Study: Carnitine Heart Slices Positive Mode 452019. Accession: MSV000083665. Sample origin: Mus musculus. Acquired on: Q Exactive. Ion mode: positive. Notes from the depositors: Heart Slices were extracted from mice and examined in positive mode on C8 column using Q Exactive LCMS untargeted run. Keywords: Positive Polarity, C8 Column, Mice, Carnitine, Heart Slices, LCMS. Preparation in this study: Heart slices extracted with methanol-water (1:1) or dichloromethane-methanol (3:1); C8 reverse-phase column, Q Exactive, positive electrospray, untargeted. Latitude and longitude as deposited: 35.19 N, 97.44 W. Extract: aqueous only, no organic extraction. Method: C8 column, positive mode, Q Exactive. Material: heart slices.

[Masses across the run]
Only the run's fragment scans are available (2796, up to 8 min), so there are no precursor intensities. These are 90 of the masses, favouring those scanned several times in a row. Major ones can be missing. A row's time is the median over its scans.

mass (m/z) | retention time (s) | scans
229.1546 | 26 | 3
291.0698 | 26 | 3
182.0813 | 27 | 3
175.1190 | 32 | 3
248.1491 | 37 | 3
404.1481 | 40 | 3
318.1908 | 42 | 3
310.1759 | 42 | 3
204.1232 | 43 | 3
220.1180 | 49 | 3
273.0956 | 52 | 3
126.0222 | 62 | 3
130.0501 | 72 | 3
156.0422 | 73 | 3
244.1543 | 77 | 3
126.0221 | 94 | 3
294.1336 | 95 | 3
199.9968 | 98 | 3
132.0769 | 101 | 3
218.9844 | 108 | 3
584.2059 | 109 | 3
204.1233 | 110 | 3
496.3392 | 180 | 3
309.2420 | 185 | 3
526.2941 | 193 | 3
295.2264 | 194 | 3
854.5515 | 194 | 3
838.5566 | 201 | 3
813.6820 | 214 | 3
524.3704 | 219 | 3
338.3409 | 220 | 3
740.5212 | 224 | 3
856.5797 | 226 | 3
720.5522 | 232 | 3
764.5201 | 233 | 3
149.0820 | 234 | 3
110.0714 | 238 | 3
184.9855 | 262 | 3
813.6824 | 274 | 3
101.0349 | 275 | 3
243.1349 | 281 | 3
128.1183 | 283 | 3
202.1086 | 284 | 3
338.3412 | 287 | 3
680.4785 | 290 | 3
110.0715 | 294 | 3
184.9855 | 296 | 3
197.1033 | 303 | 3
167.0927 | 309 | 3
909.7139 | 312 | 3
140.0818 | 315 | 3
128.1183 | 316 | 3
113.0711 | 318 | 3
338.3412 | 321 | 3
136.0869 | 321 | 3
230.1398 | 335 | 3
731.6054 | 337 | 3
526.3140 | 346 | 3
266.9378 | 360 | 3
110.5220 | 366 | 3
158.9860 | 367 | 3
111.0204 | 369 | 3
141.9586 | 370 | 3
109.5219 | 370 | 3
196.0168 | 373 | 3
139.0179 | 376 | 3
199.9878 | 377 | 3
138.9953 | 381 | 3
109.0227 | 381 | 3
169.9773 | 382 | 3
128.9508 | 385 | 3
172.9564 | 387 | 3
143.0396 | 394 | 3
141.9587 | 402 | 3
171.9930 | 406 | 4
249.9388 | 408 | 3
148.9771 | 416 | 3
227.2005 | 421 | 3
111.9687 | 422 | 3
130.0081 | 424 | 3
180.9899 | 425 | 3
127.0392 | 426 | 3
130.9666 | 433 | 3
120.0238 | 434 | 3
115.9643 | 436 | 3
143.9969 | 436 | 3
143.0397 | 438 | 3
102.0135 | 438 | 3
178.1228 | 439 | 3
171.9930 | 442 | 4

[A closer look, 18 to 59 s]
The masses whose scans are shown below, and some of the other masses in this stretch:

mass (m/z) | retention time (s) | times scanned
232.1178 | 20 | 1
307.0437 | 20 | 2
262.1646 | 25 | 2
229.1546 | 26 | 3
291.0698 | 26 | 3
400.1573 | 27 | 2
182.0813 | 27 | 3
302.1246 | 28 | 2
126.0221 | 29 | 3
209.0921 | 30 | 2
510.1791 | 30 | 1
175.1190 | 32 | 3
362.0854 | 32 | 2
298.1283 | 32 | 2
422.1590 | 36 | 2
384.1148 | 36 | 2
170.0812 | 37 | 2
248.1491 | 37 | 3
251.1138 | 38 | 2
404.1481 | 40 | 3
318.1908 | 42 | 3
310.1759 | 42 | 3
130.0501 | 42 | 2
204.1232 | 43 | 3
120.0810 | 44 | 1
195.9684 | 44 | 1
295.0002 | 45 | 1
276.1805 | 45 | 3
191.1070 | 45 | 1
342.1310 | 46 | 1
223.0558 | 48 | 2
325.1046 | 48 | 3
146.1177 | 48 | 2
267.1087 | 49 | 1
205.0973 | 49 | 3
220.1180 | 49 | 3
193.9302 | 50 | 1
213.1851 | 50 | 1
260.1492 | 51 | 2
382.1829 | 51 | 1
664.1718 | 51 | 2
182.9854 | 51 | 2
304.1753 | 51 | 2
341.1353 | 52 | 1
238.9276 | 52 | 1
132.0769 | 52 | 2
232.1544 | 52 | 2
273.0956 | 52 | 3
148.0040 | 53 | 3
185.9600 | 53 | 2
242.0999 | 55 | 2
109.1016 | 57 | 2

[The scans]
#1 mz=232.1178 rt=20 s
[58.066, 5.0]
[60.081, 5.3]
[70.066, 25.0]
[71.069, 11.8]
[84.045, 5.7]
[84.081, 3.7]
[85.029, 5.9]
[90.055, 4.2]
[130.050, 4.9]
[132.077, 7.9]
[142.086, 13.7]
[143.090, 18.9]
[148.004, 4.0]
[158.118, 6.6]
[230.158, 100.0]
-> Best ion formula, uncertain: C10H18NO5+. The call may need more than this one scan. Some main peaks are unassigned, so the spectrum may be mixed.

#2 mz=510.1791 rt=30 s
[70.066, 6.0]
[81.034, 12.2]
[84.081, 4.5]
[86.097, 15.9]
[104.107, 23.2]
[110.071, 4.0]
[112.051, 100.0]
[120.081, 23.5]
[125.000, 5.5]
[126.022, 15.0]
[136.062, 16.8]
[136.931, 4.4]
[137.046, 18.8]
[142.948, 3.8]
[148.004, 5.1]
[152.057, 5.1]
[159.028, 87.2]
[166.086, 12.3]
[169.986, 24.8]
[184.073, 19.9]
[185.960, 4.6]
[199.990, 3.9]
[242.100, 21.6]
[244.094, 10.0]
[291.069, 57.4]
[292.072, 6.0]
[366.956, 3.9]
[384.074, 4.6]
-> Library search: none. Formula: undetermined. Fragments with one fitting formula: 120.081 C8H10N+, 112.051 C4H6N3O+, 104.107 C5H14NO+, 86.097 C5H12N+, 81.034 C5H5O+, 70.066 C4H8N+. Commonly read as 120.081 (phenylalanine immonium), 104.107 (choline), though other structures fit.

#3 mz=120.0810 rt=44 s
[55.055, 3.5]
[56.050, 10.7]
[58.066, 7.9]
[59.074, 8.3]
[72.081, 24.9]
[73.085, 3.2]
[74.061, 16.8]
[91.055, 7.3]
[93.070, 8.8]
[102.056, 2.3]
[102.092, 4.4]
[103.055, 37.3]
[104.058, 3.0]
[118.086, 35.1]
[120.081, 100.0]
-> Composition C8H10N+; not identified further. Possibly formed in the source.

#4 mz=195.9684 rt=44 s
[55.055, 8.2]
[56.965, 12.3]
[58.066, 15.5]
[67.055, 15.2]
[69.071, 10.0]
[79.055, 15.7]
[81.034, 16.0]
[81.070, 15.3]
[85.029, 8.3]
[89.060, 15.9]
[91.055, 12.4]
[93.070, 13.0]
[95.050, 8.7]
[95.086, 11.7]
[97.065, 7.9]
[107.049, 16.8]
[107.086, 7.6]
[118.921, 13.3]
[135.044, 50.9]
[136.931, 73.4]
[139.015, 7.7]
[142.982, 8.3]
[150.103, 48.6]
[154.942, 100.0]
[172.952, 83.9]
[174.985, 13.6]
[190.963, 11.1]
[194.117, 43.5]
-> Reads as metal adduct ion.

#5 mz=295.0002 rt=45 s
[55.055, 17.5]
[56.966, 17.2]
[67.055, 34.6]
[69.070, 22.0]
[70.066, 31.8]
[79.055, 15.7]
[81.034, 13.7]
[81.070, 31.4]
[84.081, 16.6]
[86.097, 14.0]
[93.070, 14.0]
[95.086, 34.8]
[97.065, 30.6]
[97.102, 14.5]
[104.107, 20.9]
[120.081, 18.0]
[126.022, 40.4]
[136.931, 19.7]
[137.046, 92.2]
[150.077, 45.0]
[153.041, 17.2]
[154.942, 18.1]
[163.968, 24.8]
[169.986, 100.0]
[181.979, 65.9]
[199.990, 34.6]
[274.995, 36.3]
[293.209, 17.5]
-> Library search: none. Formula: undetermined. Precursor loses HF to 274.995. Fragments with one fitting formula: 93.070 C7H9+, 86.097 C5H12N+, 84.081 C5H10N+, 81.070 C6H9+, 81.034 C5H5O+, 79.055 C6H7+, 70.066 C4H8N+, 69.070 C5H9+, 67.055 C5H7+, 55.055 C4H7+. Commonly read as 84.081 (lysine or pipecolate immonium), 70.066 (proline immonium), though other structures fit.

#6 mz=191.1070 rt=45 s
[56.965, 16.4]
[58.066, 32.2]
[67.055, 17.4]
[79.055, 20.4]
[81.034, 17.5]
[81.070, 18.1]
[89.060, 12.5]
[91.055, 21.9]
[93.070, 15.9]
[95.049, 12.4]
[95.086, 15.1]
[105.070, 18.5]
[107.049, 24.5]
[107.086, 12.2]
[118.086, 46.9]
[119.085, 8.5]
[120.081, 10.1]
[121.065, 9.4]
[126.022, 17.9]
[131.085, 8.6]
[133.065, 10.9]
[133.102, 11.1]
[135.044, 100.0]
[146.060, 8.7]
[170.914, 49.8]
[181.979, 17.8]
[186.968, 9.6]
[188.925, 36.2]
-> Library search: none. Formula: undetermined. Precursor loses C4H8 to 135.044. Fragments with one fitting formula: 133.102 C10H13+, 131.085 C10H11+, 121.065 C8H9O+, 120.081 C8H10N+, 107.086 C8H11+, 107.049 C7H7O+, 105.070 C8H9+, 95.086 C7H11+, 95.049 C6H7O+, 93.070 C7H9+, 91.055 C7H7+, 81.070 C6H9+, 81.034 C5H5O+, 79.055 C6H7+, 67.055 C5H7+, 58.066 C3H8N+. Commonly read as 91.055 (benzyl or tropylium), though other structures fit.

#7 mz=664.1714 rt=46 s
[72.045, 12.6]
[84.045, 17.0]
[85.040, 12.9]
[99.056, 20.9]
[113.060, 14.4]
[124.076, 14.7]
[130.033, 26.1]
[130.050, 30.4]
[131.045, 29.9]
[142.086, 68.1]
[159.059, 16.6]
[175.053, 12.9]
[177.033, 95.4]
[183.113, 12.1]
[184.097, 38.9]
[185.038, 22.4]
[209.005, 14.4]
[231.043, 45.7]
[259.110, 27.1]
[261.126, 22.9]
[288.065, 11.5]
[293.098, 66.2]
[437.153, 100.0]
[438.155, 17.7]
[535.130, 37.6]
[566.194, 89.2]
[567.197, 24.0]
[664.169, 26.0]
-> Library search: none. Formula: undetermined. Precursor loses C5H7NO3 to 535.130. Fragments with one fitting formula: 130.050 C5H8NO3+, 124.076 C7H10NO+, 113.060 C6H9O2+, 99.056 C4H7N2O+, 85.040 C3H5N2O+, 84.045 C4H6NO+, 72.045 C3H6NO+. Commonly read as 84.045 (glutamate or glutamine fragment), though other structures fit.

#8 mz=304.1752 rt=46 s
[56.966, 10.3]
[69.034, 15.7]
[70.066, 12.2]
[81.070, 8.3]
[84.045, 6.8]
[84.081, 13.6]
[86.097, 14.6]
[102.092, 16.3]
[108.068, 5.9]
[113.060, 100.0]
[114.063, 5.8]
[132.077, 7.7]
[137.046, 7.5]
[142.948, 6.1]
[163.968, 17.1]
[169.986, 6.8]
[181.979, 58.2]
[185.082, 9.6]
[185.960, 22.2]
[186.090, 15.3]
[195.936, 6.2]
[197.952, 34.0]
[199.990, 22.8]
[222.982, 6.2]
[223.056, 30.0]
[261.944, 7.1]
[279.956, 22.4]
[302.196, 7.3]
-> [M+NH4]+ of C14H22O6; best candidate, uncertain: C=C(C)C(=O)OCCOCCOCCOC(=O)C(=C)C. Some main peaks are unassigned, so the spectrum may be mixed.

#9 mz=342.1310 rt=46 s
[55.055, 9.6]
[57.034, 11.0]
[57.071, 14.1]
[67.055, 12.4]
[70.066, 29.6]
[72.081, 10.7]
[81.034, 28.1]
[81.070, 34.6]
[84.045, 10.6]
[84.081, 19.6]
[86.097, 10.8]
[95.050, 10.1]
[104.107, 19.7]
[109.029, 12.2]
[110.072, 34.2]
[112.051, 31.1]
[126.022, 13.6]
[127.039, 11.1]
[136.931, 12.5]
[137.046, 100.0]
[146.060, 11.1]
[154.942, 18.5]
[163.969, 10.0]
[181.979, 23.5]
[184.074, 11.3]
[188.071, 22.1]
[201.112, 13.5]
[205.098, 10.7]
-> Best ion formula, uncertain: C14H25KNO6+. This ion alone may not settle the call.
Annotated peaks: 55.055 C4H7+; 57.034 C3H5O+; 57.071 C4H9+; 67.055 C5H7+; 70.066 C4H8N+; 72.081 C4H10N+; 81.034 C5H5O+; 81.070 C6H9+; 84.045 C4H6NO+; 84.081 C5H10N+; 86.097 C5H12N+; 95.050 C6H7O+; 104.107 C5H14NO+; 109.029 C6H5O2+; 127.039 C6H7O3+; 137.046 C4H9O5+; 146.060 C9H8NO+; 188.071 C11H10NO2+; 201.112 C10H17O4+

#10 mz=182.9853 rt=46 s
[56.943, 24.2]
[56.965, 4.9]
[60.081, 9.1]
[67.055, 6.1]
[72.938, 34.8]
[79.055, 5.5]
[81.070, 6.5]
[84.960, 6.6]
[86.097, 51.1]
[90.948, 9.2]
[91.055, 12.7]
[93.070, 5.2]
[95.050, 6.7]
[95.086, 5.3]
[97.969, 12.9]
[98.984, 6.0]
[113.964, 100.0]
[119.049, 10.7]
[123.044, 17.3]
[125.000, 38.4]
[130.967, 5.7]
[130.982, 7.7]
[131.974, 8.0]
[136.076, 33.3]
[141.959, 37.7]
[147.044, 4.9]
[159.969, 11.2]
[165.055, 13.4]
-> Likely iron adduct ion: FeC5H7N2O2+.

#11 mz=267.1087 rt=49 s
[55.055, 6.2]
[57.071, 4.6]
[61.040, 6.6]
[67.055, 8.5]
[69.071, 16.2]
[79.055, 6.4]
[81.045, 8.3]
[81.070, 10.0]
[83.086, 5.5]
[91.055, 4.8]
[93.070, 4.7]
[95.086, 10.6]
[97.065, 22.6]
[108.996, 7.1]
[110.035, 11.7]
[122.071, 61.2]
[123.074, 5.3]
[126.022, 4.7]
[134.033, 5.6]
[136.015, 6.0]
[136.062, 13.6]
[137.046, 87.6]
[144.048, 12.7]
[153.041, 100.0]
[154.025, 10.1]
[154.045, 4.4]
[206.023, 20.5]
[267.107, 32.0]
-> Ion C11H15N4O4+, likely [M+H]+ of C11H14N4O4; structure open.
Annotated peaks: 55.055 C4H7+; 57.071 C4H9+; 67.055 C5H7+; 69.071 C5H9+; 79.055 C6H7+; 81.045 C4H5N2+; 81.070 C6H9+; 83.086 C6H11+; 91.055 C7H7+; 93.070 C7H9+; 95.086 C7H11+; 97.065 C6H9O+; 110.035 C4H4N3O+; 122.071 C6H8N3+; 136.062 C4H10NO4+; 137.046 C5H5N4O+; 153.041 C5H5N4O2+; 154.025 C5H4N3O3+; 267.107 precursor

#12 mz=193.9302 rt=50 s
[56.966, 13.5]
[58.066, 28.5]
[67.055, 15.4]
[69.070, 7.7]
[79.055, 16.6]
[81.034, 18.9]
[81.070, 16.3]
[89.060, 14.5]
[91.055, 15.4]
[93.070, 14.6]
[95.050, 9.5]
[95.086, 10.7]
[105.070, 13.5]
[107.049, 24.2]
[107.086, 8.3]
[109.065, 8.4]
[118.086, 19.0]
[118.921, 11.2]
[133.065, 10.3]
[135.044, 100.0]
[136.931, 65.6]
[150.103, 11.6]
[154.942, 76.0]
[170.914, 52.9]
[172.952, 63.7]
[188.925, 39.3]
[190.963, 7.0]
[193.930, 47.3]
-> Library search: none. Formula: undetermined.

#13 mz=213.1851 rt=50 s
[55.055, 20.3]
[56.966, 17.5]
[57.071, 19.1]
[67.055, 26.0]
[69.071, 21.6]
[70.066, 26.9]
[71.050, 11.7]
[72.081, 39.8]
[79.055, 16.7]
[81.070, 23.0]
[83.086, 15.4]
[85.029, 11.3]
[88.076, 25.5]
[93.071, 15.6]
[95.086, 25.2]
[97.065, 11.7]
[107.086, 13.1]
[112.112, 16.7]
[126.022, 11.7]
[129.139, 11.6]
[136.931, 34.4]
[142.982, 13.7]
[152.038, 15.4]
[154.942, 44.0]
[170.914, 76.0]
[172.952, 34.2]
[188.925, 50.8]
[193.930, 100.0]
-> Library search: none. Formula: undetermined. Fragments with one fitting formula: 97.065 C6H9O+, 95.086 C7H11+, 85.029 C4H5O2+, 83.086 C6H11+, 81.070 C6H9+, 71.050 C4H7O+, 69.071 C5H9+, 67.055 C5H7+, 57.071 C4H9+, 55.055 C4H7+.

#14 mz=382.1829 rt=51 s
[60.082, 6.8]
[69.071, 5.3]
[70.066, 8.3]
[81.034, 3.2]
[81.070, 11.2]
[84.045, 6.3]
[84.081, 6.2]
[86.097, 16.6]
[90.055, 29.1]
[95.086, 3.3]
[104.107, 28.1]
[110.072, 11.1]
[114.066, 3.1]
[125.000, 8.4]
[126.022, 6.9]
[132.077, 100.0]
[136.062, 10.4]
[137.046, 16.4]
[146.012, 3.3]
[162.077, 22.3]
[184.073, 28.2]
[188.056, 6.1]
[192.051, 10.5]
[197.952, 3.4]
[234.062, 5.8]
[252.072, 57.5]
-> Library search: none. Formula: undetermined. Fragments with one fitting formula: 104.107 C5H14NO+, 90.055 C3H8NO2+, 86.097 C5H12N+, 84.081 C5H10N+, 84.045 C4H6NO+, 81.070 C6H9+, 70.066 C4H8N+, 69.071 C5H9+, 60.082 C3H10N+. Commonly read as 104.107 (choline), though other structures fit.

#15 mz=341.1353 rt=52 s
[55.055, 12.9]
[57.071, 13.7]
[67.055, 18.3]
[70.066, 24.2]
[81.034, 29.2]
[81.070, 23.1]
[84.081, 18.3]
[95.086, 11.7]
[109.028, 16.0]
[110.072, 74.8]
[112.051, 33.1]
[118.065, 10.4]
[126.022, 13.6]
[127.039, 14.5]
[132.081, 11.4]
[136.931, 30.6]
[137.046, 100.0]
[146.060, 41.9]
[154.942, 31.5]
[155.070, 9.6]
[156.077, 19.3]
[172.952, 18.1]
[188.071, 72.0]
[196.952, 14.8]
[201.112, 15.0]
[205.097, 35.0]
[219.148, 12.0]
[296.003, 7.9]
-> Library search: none. Tentative formulas, best first: C16H17N6O3+, score 0.22. Fragments with one fitting formula: 156.077 C6H10N3O2+, 132.081 C9H10N+, 118.065 C8H8N+, 112.051 C4H6N3O+, 110.072 C5H8N3+, 95.086 C7H11+, 84.081 C5H10N+, 81.070 C6H9+, 81.034 C5H5O+, 70.066 C4H8N+, 67.055 C5H7+, 57.071 C4H9+, 55.055 C4H7+. Commonly read as 110.072 (histidine immonium), 84.081 (lysine or pipecolate immonium), 70.066 (proline immonium), though other structures fit.

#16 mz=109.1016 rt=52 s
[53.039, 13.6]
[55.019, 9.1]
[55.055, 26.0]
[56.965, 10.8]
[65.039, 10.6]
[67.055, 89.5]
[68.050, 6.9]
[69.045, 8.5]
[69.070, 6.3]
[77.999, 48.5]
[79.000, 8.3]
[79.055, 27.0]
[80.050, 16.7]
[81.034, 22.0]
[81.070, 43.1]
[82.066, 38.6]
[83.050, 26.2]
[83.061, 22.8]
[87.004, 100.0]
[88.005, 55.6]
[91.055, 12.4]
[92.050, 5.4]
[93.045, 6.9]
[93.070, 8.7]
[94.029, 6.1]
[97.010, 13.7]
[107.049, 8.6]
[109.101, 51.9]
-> Composition C8H13+; not identified further. Possibly formed in the source.

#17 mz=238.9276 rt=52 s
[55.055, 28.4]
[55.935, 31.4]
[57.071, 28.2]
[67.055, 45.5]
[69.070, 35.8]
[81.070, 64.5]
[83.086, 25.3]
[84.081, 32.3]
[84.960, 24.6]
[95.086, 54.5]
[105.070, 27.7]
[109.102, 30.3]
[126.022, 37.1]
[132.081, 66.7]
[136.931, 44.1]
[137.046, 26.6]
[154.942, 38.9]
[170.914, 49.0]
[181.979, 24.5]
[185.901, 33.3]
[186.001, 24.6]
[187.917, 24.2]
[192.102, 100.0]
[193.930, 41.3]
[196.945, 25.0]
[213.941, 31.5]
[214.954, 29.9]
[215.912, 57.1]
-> Reads as inorganic or metal-containing ion. This scan alone may not settle the call.

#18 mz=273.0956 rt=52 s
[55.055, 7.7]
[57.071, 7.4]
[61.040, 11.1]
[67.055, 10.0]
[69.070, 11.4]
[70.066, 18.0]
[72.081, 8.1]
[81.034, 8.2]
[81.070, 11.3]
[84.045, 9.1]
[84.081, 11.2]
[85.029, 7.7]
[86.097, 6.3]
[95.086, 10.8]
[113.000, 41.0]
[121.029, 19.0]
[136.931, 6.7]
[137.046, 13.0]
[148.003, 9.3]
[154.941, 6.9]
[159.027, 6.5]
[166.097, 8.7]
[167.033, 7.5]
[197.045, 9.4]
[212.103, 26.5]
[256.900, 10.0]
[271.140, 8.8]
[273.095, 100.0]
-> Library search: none. Formula: undetermined. Fragments with one fitting formula: 166.097 C8H12N3O+, 95.086 C7H11+, 86.097 C5H12N+, 85.029 C4H5O2+, 84.081 C5H10N+, 84.045 C4H6NO+, 81.070 C6H9+, 81.034 C5H5O+, 72.081 C4H10N+, 70.066 C4H8N+, 69.070 C5H9+, 67.055 C5H7+, 57.071 C4H9+, 55.055 C4H7+. Commonly read as 86.097 (leucine or isoleucine immonium), 84.081 (lysine or pipecolate immonium), 84.045 (glutamate or glutamine fragment), though other structures fit.

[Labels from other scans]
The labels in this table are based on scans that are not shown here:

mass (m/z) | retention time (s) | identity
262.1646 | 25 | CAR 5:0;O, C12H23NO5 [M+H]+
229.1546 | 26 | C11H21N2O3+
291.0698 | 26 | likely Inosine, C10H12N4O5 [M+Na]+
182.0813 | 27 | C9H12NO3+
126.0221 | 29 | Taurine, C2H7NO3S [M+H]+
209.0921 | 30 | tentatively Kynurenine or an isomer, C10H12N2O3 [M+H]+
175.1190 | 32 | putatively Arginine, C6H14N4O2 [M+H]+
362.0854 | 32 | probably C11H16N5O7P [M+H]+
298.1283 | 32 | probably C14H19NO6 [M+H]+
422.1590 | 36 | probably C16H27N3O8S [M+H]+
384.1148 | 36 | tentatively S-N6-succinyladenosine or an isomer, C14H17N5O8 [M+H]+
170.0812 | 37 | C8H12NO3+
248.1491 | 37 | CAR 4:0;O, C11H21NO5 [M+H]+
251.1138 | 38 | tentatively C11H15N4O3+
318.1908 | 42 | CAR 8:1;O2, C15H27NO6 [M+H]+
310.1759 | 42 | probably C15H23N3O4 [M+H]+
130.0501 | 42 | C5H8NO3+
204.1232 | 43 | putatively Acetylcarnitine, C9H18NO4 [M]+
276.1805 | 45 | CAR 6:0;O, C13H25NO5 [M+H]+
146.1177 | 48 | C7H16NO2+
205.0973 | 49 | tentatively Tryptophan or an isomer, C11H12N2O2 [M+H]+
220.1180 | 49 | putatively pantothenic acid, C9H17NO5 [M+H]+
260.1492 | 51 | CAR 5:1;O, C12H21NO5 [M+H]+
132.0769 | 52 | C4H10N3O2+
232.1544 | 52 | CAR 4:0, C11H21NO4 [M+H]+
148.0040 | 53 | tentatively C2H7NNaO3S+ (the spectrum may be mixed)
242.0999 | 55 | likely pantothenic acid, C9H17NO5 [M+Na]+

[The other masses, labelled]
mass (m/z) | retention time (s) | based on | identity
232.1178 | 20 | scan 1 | tentatively C10H18NO5+ (the spectrum may be mixed)
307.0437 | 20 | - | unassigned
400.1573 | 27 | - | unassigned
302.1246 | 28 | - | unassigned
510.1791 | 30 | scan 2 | unassigned
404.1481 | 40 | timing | probably [M+H-H2O]+ of the molecule that gives 422.1590 (C16H27N3O8S)
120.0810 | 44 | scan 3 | probably C8H10N+
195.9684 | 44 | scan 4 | probably a metal adduct ion
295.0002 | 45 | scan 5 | unassigned
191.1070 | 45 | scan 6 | unassigned
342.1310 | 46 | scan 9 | tentatively C14H25KNO6+
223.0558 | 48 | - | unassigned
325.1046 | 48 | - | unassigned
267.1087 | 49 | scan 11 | probably C11H14N4O4 [M+H]+
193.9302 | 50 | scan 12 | unassigned
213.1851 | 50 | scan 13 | unassigned
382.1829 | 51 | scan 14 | unassigned
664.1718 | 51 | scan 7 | unassigned
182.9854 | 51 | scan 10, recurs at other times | probably an iron adduct ion (perhaps background, or a peak's tail)
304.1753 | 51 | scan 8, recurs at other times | tentatively C=C(C)C(=O)OCCOCCOCCOC(=O)C(=C)C, C14H22O6 [M+NH4]+ (the spectrum may be mixed), usually a lab contaminant (perhaps background, or a peak's tail)
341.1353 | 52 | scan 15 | unassigned
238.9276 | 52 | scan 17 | probably an inorganic or metal-containing ion
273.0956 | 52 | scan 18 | unassigned
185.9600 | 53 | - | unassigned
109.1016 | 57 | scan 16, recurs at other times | probably C8H13+ (perhaps background, or a peak's tail)

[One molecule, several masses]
- At 36 s, 2 masses probably come from one molecule, C16H27N3O8S: 422.1590 [M+H]+ and 404.1481 [M+H-H2O]+.